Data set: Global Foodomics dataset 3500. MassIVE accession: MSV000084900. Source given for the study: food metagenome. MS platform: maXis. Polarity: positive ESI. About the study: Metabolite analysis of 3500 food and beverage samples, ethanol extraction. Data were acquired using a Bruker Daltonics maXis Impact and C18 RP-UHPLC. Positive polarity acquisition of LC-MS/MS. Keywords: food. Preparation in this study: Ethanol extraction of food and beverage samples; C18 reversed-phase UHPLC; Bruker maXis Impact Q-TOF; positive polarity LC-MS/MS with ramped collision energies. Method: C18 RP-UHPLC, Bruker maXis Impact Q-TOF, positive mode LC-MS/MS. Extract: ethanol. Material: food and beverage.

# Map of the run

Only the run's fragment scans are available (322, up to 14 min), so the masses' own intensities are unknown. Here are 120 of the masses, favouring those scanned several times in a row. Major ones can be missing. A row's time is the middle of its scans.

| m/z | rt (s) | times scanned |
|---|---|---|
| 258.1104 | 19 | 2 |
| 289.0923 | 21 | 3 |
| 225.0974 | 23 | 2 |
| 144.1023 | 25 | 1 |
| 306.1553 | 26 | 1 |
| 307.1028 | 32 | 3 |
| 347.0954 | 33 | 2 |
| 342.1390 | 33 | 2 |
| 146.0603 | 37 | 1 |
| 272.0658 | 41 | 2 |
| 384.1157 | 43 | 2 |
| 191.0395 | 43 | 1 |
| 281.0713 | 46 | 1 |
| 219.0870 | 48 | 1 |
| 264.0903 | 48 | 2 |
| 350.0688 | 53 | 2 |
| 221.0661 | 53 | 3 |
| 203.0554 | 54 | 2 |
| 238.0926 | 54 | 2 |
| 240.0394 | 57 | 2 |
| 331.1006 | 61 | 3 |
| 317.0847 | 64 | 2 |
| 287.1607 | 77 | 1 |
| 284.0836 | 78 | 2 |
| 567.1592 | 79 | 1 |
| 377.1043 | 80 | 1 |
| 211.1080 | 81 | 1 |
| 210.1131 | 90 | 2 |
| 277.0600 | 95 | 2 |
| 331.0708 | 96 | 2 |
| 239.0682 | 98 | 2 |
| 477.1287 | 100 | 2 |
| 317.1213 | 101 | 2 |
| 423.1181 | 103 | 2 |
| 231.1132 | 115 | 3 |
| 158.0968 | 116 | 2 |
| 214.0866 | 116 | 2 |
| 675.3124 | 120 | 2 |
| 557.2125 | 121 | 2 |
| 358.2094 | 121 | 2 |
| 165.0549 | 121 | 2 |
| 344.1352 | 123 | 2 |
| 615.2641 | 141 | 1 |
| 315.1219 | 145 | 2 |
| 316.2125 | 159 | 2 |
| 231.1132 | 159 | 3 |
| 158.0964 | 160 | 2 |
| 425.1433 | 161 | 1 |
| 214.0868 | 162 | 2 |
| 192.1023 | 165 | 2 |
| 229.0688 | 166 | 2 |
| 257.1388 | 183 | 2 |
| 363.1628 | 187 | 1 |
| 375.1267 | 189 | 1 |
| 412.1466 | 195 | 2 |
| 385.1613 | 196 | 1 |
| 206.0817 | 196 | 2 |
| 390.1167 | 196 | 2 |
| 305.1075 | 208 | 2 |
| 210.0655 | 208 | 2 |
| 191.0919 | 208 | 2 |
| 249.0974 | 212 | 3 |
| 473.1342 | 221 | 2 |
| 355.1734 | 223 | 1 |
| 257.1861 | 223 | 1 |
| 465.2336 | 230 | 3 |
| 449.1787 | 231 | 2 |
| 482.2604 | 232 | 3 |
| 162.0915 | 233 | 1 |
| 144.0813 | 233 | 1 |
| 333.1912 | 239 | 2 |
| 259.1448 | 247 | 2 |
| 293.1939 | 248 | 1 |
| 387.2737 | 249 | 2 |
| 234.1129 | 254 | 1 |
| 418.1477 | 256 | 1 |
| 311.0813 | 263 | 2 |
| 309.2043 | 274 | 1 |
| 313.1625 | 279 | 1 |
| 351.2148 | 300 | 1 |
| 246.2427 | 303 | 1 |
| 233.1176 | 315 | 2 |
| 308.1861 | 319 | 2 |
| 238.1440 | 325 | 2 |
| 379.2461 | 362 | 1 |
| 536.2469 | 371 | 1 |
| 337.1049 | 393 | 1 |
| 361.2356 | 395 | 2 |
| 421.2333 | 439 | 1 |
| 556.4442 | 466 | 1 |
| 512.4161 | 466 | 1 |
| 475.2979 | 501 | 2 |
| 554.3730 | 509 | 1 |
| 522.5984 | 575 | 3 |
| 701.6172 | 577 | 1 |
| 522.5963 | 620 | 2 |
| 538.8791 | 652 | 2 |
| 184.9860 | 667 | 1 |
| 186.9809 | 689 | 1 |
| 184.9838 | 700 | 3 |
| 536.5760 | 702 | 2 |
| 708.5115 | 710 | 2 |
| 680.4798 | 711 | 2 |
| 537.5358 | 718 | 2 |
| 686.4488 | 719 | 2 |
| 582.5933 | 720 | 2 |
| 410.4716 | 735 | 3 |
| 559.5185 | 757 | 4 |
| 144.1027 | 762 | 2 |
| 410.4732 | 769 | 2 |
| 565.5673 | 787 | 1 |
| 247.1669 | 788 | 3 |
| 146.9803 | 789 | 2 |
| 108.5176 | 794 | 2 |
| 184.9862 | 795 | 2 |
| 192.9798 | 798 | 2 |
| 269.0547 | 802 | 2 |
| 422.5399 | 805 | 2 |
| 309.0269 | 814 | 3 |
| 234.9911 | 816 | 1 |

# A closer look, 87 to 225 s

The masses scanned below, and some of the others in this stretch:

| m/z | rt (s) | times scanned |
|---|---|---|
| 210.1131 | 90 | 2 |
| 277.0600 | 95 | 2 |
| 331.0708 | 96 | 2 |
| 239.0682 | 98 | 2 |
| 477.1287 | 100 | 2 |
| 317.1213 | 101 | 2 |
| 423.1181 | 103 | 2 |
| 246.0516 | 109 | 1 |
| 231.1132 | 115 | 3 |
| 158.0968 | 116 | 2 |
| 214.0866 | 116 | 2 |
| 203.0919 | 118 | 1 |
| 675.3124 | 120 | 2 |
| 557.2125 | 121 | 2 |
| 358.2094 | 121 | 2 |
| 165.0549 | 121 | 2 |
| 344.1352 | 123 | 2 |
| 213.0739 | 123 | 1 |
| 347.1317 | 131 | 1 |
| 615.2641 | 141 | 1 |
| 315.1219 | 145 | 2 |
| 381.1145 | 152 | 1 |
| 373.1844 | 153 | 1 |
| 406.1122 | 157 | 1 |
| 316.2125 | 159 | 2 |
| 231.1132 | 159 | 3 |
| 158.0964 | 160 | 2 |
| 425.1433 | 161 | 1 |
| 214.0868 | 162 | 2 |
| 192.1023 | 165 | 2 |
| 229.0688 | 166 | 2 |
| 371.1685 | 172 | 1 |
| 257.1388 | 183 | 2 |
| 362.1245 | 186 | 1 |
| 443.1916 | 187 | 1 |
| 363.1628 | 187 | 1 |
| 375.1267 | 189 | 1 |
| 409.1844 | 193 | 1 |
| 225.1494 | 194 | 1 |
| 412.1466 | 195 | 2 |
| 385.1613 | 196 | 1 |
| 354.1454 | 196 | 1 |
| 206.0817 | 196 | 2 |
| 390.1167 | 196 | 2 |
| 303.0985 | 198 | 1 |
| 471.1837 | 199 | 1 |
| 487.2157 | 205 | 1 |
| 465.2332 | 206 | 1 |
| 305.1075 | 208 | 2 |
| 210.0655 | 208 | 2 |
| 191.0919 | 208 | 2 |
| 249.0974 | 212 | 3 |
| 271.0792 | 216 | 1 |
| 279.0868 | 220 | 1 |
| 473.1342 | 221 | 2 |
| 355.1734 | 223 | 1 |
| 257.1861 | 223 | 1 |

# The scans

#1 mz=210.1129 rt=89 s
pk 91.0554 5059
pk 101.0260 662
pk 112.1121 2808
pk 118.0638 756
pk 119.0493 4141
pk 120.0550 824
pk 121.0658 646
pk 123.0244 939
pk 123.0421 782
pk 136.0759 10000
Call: Ion formula C11H16NO3+; adduct and structure open. This scan alone may not settle the call. Estimated probability 0.97.
Peak formulas, by exact mass:
- 136.0759 = C8H10NO+ loss of C3H6O2
- 121.0658 = C8H9O+ loss of C3H7NO2
- 119.0493 = C8H7O+ loss of C3H9NO2
- 112.1121 = C7H14N+ loss of C4H2O3

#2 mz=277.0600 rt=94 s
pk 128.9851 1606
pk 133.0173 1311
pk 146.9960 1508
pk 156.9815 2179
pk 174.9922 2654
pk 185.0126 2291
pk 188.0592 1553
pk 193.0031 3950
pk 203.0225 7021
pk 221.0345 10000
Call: Likely metal adduct ion. Estimated probability 0.82.

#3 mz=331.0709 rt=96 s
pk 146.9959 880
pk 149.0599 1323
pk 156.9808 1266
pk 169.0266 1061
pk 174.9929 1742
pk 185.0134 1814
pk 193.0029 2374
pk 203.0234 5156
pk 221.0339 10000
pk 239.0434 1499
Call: Reads as calcium adduct ion (CaC12H19O8+). Estimated probability 0.59.

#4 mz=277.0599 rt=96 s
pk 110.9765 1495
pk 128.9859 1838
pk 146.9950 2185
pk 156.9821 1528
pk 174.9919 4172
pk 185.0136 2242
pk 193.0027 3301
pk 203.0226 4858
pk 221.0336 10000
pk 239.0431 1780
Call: Likely metal adduct ion. Estimated probability 0.82.

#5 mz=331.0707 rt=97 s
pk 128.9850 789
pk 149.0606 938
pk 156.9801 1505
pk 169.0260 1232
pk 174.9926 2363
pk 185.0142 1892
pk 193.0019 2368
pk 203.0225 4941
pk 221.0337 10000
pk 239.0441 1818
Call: Reads as calcium adduct ion (CaC12H19O8+). Estimated probability 0.59.

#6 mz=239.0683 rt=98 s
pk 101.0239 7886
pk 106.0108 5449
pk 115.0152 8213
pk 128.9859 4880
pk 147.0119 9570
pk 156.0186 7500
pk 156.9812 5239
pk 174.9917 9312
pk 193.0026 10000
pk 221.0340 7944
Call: Low-mass fragments fit 101.0239 C4H5O3+. Formula: undetermined. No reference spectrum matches.

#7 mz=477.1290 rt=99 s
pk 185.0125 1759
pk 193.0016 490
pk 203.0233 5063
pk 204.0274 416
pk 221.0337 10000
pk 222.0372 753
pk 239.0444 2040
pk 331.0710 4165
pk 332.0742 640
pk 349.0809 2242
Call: Likely metal adduct ion. This scan alone may not settle the call. Estimated probability 0.72.

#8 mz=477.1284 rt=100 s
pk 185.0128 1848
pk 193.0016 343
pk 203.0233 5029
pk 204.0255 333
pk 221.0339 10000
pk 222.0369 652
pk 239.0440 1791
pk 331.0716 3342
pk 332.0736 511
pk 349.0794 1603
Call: Likely metal adduct ion. This scan alone may not settle the call. Estimated probability 0.72.

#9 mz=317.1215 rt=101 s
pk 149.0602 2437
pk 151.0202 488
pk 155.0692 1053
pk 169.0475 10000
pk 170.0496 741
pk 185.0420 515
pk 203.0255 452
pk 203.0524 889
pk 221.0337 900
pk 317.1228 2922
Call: Ion C12H22NaO8+, likely [M+Na]+ of C12H22O8; structure open. This scan alone may not settle the call. Estimated probability 0.92.
Peak formulas, by exact mass:
- 317.1228 = C12H22NaO8+ precursor
- 203.0524 = C6H12NaO6+
- 185.0420 = C6H10NaO5+
- 169.0475 = C6H10NaO4+
- 149.0602 = C9H9O2+

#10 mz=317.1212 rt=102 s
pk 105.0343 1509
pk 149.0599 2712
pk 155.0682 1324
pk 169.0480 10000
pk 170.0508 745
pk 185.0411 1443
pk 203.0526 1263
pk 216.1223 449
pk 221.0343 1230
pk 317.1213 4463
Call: Ion C12H22NaO8+, likely [M+Na]+ of C12H22O8; structure open. This scan alone may not settle the call. Estimated probability 0.92.
Peak formulas, by exact mass:
- 317.1213 = C12H22NaO8+ precursor
- 203.0526 = C6H12NaO6+
- 169.0480 = C6H10NaO4+
- 155.0682 = C6H12NaO3+
- 149.0599 = C9H9O2+
- 105.0343 = C7H5O+

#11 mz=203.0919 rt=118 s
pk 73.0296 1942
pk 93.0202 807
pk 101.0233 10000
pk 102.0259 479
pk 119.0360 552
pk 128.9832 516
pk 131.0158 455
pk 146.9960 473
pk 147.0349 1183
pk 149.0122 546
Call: Ion C9H15O5+, likely [M+H]+ of C9H14O5; structure open. Estimated probability 0.83.
Peak formulas, by exact mass:
- 101.0233 = C4H5O3+
Candidates for C9H14O5 [M+H]+, with the chance of each:
- diethyl 2-oxopentanedioate, CCOC(=O)CCC(=O)C(=O)OCC 16%
- other 84%

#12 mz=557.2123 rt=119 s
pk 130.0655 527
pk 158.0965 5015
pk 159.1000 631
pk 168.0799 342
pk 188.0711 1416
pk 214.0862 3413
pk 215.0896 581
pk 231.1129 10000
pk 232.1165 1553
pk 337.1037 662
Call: Low-mass fragments fit 158.0965 C11H12N+, 130.0655 C9H8N+. Formula: undetermined. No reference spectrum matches.

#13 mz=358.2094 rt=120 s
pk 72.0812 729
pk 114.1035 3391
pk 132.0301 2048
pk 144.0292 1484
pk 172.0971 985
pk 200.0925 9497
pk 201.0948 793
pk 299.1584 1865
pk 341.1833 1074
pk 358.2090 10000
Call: Likely CC(C)CC(NC(=O)C1OC1C(=O)O)C(=O)NCCCCNC(=N)N or a close isomer (C15H27N5O5, [M+H]+). Estimated probability 0.80. Likely class: Epoxides.
Peak formulas, by exact mass:
- 358.2090 = C15H28N5O5+ precursor
- 341.1833 = C15H25N4O5+ loss of NH3
- 299.1584 = C12H21N5O4+•
- 200.0925 = C9H14NO4+
- 172.0971 = C8H14NO3+
- 144.0292 = C5H6NO4+
- 114.1035 = C5H12N3+
- 72.0812 = C4H10N+

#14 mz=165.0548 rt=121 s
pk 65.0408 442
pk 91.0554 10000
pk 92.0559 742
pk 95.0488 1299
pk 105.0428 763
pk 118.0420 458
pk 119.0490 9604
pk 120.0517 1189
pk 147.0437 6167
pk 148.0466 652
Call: Ion formula C9H9O3+; adduct and structure open. Another ion of the same compound would help confirm this. Estimated probability 0.98.
Peak formulas, by exact mass:
- 147.0437 = C9H7O2+ loss of H2O
- 119.0490 = C8H7O+ loss of CH2O2
- 95.0488 = C6H7O+ loss of C3H2O2

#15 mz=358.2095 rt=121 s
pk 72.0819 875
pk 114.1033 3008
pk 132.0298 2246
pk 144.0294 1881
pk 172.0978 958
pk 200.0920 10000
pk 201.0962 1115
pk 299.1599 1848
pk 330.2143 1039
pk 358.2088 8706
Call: Likely CC(C)CC(NC(=O)C1OC1C(=O)O)C(=O)NCCCCNC(=N)N or a close isomer (C15H27N5O5, [M+H]+). Estimated probability 0.80.
Peak formulas, by exact mass:
- 358.2088 = C15H28N5O5+ precursor
- 330.2143 = C14H28N5O4+ loss of CO
- 299.1599 = C14H23N2O5+ loss of CH5N3
- 200.0920 = C9H14NO4+
- 172.0978 = C8H14NO3+
- 144.0294 = C5H6NO4+
- 114.1033 = C5H12N3+

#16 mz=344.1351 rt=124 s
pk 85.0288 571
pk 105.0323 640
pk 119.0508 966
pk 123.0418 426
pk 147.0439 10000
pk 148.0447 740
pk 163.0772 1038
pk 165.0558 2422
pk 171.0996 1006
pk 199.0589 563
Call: Ion formula probably C15H22NO8+. Another ion of the same compound would help confirm this. Estimated probability 0.55.
Peak formulas, by exact mass:
- 165.0558 = C9H9O3+
- 147.0439 = C9H7O2+
- 85.0288 = C4H5O2+

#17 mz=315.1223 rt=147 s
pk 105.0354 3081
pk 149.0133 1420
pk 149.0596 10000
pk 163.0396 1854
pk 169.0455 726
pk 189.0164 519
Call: Likely Diethylene glycol dibenzoate, O=C(OCCOCCOC(=O)c1ccccc1)c1ccccc1 or a close isomer (C18H18O5, [M+H]+). Estimated probability 0.86.
Peak formulas, by exact mass:
- 163.0396 = C9H7O3+
- 149.0596 = C9H9O2+
Candidates for C18H18O5 [M+H]+, with the chance of each:
- Diethylene glycol dibenzoate, O=C(OCCOCCOC(=O)c1ccccc1)c1ccccc1 43%
- other 57%

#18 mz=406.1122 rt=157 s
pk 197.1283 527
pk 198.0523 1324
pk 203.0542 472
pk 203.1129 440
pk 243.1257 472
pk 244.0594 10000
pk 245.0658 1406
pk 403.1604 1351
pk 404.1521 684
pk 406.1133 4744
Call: Ion C17H21NNaO9+, likely [M+Na]+ of C17H21NO9; structure open.

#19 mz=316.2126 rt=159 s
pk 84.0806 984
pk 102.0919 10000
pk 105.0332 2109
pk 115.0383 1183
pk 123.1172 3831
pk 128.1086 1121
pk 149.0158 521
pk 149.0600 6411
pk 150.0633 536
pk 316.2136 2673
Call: Ion C16H30NO5+, likely [M+H]+ of C16H29NO5; structure open. Estimated probability 0.89.
Peak formulas, by exact mass:
- 316.2136 = C16H30NO5+ precursor
- 149.0600 = C9H9O2+
- 123.1172 = C9H15+
- 115.0383 = C5H7O3+
- 105.0332 = C7H5O+
- 102.0919 = C5H12NO+
- 84.0806 = C5H10N+
Candidates for C16H29NO5 [M+H]+, with the chance of each:
- COC(=O)CCC(=O)OCCN1C(C)(C)CC(O)CC1(C)C 21%
- COC(=O)CCC(=O)OC1CC(C)(C)N(CCO)C(C)(C)C1 (in silico) 6%
- other 73%

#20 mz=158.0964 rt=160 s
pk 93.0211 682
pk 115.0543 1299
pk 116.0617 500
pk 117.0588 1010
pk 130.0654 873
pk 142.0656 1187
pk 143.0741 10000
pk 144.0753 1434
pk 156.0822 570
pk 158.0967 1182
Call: Ion formula C11H12N+; adduct and structure open. May be an in-source fragment.

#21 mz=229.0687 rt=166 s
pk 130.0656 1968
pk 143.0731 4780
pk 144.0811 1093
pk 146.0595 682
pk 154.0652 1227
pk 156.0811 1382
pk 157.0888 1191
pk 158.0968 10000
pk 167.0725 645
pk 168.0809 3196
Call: Low-mass fragments fit 156.0811 C11H10N+. Formula: undetermined. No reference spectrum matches.

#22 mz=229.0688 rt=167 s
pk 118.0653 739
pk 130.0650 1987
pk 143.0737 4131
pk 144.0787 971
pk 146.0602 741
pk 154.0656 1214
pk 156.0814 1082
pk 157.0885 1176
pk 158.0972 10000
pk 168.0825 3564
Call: Low-mass fragments fit 156.0814 C11H10N+, 154.0656 C11H8N+. Formula: undetermined. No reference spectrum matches.

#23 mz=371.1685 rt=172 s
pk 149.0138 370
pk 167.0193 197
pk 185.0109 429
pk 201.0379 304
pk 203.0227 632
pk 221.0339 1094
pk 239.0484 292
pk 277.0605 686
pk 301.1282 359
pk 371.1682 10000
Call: Ion formula probably C16H28NaO8+. This scan alone may not settle the call.

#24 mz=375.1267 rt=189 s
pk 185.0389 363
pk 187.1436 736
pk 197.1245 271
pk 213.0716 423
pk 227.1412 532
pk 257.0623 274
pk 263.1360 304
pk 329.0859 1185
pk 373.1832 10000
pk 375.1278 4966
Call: Ion formula probably C14H24NaO10+. This scan alone may not settle the call. Much of the strong signal is not assigned to this ion.

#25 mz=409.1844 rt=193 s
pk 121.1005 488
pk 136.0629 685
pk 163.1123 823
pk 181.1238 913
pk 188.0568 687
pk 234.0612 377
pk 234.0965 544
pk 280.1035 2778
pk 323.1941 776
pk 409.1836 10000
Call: Ion formula probably C19H30NaO8+. This scan alone may not settle the call.

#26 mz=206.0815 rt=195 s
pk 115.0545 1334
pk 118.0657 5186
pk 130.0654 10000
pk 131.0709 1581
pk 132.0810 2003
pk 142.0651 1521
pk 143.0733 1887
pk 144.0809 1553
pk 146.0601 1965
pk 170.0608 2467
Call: Level 2: Indolelactic acid | C11H11NO3 | [M+H]+ | c12ccccc1c(CC(O)C(=O)O)c[nH]2 Stereochemistry is not determined.
Peak formulas, by exact mass:
- 170.0608 = C11H8NO+ loss of 2 H2O
- 146.0601 = C9H8NO+ loss of C2H4O2
- 144.0809 = C10H10N+ loss of CH2O3
- 143.0733 = C10H9N+•
- 142.0651 = C10H8N+ loss of CH2O2 + H2O
- 132.0810 = C9H10N+ loss of C2H2O3
- 130.0654 = C9H8N+ indolylmethyl (quinolinium)
- 118.0657 = C8H8N+ loss of C3H4O3
- 115.0545 = C9H7+ loss of C2H5NO3

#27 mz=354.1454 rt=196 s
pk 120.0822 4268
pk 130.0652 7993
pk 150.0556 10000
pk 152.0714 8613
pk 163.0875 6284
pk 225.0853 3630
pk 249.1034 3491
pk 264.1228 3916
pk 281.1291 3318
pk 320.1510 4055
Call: Ion C19H20N3O4+, likely [M+H]+ of C19H19N3O4; structure open. Estimated probability 0.83.
Peak formulas, by exact mass:
- 281.1291 = C17H17N2O2+ loss of C2H3NO2
- 249.1034 = C16H13N2O+
- 163.0875 = C9H11N2O+
- 152.0714 = C8H10NO2+
- 150.0556 = C8H8NO2+
- 130.0652 = C9H8N+
Candidates for C19H19N3O4 [M+H]+, with the chance of each:
- Cc1ncc(CO)c(C2NC(C(=O)O)Cc3c2[nH]c2ccccc32)c1O 46%
- Cc1ncc(CO)c(C=NC(Cc2c[nH]c3ccccc23)C(=O)O)c1O 9%
- O=C(O)C1=CC(=CC=NC(Cc2c[nH]c3ccccc23)C(=O)O)CCN1 3%
- other 42%

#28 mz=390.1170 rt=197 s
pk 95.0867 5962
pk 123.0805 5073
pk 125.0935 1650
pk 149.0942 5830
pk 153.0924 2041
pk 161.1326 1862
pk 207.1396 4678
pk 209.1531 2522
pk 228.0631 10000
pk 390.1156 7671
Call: Ion C17H21NNaO8+, likely [M+Na]+ of C17H21NO8; structure open. This scan alone may not settle the call. Estimated probability 0.91.
Peak formulas, by exact mass:
- 390.1156 = C17H21NNaO8+ precursor
- 228.0631 = C11H11NNaO3+
- 161.1326 = C12H17+
- 149.0942 = C8H14NaO+
- 125.0935 = C6H14NaO+
- 123.0805 = C8H11O+

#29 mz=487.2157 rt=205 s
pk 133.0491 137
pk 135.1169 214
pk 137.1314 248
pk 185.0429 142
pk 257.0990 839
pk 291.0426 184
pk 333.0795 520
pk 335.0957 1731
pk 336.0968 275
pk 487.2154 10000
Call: Ion C21H36NaO11+, likely [M+Na]+ of C21H36O11; structure open. Estimated probability 0.76.
Peak formulas, by exact mass:
- 487.2154 = C21H36NaO11+ precursor
- 335.0957 = C11H20NaO10+
- 333.0795 = C11H18NaO10+
- 257.0990 = C10H18NaO6+
- 185.0429 = C6H10NaO5+
- 135.1169 = C10H15+
- 133.0491 = C5H9O4+

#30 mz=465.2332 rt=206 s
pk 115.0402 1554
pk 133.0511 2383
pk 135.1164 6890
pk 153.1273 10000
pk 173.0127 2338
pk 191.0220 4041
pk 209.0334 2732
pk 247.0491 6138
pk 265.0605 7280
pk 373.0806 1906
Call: Appears at about the same time as scan 29, and together they fit one molecule, C21H36O11, as [M+Na]+ there and [M+H]+ here. The ion is then C21H37O11+.

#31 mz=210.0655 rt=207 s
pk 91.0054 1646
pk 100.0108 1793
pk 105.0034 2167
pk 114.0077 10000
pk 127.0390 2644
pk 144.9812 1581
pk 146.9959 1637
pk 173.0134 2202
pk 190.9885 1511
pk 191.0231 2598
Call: Likely metal adduct ion. Estimated probability 0.50.

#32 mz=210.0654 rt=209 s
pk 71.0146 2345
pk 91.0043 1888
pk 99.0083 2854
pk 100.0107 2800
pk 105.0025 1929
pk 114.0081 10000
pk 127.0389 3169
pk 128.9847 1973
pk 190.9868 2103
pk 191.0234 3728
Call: Likely metal adduct ion. Estimated probability 0.50.

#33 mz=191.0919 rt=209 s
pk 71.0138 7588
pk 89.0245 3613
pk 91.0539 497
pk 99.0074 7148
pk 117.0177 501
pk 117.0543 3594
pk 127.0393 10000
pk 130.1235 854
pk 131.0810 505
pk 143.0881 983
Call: Low-mass fragments fit 117.0543 C5H9O3+. Formula: undetermined. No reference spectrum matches.

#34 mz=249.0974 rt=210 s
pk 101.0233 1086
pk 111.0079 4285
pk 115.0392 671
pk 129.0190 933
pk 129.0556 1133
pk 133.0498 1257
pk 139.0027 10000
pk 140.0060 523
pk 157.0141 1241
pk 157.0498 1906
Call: Ion C10H17O7+, likely [M+H]+ of C10H16O7; structure open. Much of the strong signal is not assigned to this ion.

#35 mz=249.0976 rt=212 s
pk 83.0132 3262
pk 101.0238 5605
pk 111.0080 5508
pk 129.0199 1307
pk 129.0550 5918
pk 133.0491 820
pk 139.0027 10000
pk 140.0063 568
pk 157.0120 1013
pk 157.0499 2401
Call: Ion C10H17O7+, likely [M+H]+ of C10H16O7; structure open. Estimated probability 0.91. Likely class: Carboxylic acids and derivatives.
Peak formulas, by exact mass:
- 157.0499 = C7H9O4+ loss of C3H8O3
- 133.0491 = C5H9O4+
- 129.0550 = C6H9O3+
- 111.0080 = C5H3O3+
- 101.0238 = C4H5O3+
- 83.0132 = C4H3O2+
Candidates for C10H16O7 [M+H]+, with the chance of each:
- CCOC(=O)CC(O)(CC(=O)OCC)C(=O)O 15%
- 5-ethoxy-3-ethoxycarbonyl-3-hydroxy-5-oxopentanoic acid, CCOC(=O)CC(O)(CC(=O)O)C(=O)OCC 15%
- other 70%

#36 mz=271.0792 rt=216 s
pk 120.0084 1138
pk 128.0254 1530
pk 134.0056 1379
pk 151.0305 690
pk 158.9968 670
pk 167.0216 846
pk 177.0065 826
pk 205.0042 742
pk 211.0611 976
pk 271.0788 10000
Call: Appears at about the same time as scan 34, and together they fit one molecule, C10H16O7, as [M+H]+ there and [M+Na]+ here. That would make the ion C10H16NaO7+.

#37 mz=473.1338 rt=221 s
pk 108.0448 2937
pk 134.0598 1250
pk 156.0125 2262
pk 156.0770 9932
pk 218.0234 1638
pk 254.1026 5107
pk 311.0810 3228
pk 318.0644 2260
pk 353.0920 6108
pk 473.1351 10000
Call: Ion C18H25N4O9S+, likely [M+H]+ of C18H24N4O9S; structure open. Estimated probability 1.00.
Peak formulas, by exact mass:
- 473.1351 = C18H25N4O9S+ precursor
- 353.0920 = C14H17N4O5S+
- 318.0644 = C12H16NO7S+
- 311.0810 = C12H15N4O4S+
- 254.1026 = C12H16NO5+
- 156.0770 = C6H10N3O2+
- 156.0125 = C6H6NO2S+
- 134.0598 = C8H8NO+
- 108.0448 = C6H6NO+
Candidates for C18H24N4O9S [M+H]+, with the chance of each:
- COc1cc(NS(=O)(=O)c2ccc(NC3OC(CO)C(O)C(O)C3O)cc2)nc(OC)n1 (in silico) 18%
- other 82%

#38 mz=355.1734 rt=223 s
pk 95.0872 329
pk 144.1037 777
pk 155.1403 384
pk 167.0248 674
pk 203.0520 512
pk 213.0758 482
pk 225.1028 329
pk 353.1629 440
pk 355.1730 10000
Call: Ion formula probably C16H28NaO7+. This scan alone may not settle the call.

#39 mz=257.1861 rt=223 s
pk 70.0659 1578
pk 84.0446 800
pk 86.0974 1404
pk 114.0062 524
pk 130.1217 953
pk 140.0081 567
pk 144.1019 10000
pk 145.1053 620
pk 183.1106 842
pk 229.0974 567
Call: Ion C13H25N2O3+, likely [M+H]+ of C13H24N2O3; structure open. This scan alone may not settle the call. Estimated probability 0.87.
Peak formulas, by exact mass:
- 144.1019 = C7H14NO2+
- 86.0974 = C5H12N+
- 84.0446 = C4H6NO+
- 70.0659 = C4H8N+
Candidates for C13H24N2O3 [M+H]+, with the chance of each:
- CC(C)CC(NC(C)C(=O)N1CCCC1)C(=O)O 34%
- other 66%

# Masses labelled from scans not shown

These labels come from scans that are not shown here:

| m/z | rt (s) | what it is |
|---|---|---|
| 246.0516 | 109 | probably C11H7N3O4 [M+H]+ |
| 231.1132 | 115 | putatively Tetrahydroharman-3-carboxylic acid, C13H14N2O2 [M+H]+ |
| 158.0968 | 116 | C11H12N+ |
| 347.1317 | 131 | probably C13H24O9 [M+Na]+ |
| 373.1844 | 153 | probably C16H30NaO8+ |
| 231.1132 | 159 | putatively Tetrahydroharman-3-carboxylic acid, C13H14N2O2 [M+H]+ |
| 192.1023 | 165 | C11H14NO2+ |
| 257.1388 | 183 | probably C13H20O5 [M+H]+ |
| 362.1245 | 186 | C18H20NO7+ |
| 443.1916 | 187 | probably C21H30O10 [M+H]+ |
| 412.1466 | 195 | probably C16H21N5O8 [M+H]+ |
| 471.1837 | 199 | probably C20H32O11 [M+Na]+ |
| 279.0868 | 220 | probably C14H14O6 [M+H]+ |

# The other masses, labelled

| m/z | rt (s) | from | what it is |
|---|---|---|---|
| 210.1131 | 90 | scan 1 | probably C11H16NO3+ |
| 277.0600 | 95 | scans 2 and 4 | probably a metal adduct ion |
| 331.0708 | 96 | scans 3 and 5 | probably a calcium adduct ion |
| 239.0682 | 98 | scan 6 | unassigned |
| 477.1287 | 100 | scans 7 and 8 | probably a metal adduct ion |
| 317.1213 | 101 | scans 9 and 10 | probably C12H22O8 [M+Na]+ |
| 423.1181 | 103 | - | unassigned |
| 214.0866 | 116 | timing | probably [M+H-NH3]+ of the molecule that gives 231.1132 (putatively Tetrahydroharman-3-carboxylic acid) |
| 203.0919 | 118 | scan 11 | probably C9H14O5 [M+H]+ |
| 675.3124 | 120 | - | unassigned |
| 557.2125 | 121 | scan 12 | unassigned |
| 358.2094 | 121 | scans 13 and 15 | likely CC(C)CC(NC(=O)C1OC1C(=O)O)C(=O)NCCCCNC(=N)N or an isomer, C15H27N5O5 [M+H]+, usually a lab contaminant |
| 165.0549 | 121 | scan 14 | probably C9H9O3+ |
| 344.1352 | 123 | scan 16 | tentatively C15H22NO8+ |
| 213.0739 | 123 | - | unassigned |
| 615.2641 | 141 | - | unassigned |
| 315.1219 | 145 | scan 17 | likely Diethylene glycol dibenzoate or an isomer, C18H18O5 [M+H]+, usually a lab contaminant |
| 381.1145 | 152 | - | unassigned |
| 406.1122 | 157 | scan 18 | probably C17H21NO9 [M+Na]+ |
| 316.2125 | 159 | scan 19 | probably C16H29NO5 [M+H]+ |
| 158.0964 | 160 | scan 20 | probably C11H12N+ |
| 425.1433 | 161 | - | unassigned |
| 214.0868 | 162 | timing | probably [M+H-NH3]+ of the molecule that gives 231.1132 (putatively Tetrahydroharman-3-carboxylic acid) |
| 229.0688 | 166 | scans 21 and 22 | unassigned |
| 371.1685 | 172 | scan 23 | tentatively C16H28NaO8+ |
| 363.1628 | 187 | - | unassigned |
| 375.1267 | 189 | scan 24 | tentatively C14H24NaO10+ (the spectrum may be mixed) |
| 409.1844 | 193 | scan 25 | tentatively C19H30NaO8+ |
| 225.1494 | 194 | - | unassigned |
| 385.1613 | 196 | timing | probably [M+NH4]+ of the molecule that gives 390.1167 (C17H21NO8) |
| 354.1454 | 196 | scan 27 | probably C19H19N3O4 [M+H]+ |
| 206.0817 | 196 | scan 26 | putatively Indolelactic acid, C11H11NO3 [M+H]+ |
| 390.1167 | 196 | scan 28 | probably C17H21NO8 [M+Na]+ |
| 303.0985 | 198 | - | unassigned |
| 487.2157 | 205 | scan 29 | probably C21H36O11 [M+Na]+ |
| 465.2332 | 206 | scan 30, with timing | probably [M+H]+ of the molecule that gives 487.2157 (C21H36O11) |
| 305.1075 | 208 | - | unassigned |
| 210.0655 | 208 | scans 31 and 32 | probably a metal adduct ion |
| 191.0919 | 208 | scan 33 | unassigned |
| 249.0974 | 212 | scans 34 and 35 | probably C10H16O7 [M+H]+ (the spectrum may be mixed) |
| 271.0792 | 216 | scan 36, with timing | probably [M+Na]+ of the molecule that gives 249.0974 (C10H16O7) |
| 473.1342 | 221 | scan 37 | probably C18H24N4O9S [M+H]+ |
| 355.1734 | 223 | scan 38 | tentatively C16H28NaO7+ |
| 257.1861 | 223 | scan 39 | probably C13H24N2O3 [M+H]+ |

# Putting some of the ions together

- At 115 s, 2 masses probably come from one molecule, putatively Tetrahydroharman-3-carboxylic acid (C13H14N2O2): 231.1132 [M+H]+ and 214.0866 [M+H-NH3]+.
- At 159 s, 2 masses probably come from one molecule, putatively Tetrahydroharman-3-carboxylic acid (C13H14N2O2): 231.1132 [M+H]+ and 214.0868 [M+H-NH3]+.
- At 196 s, 2 masses probably come from one molecule, C17H21NO8: 390.1167 [M+Na]+ and 385.1613 [M+NH4]+.
- At 205 s, 2 masses probably come from one molecule, C21H36O11: 487.2157 [M+Na]+ and 465.2332 [M+H]+.
- At 212 s, 2 masses probably come from one molecule, C10H16O7: 249.0974 [M+H]+ and 271.0792 [M+Na]+.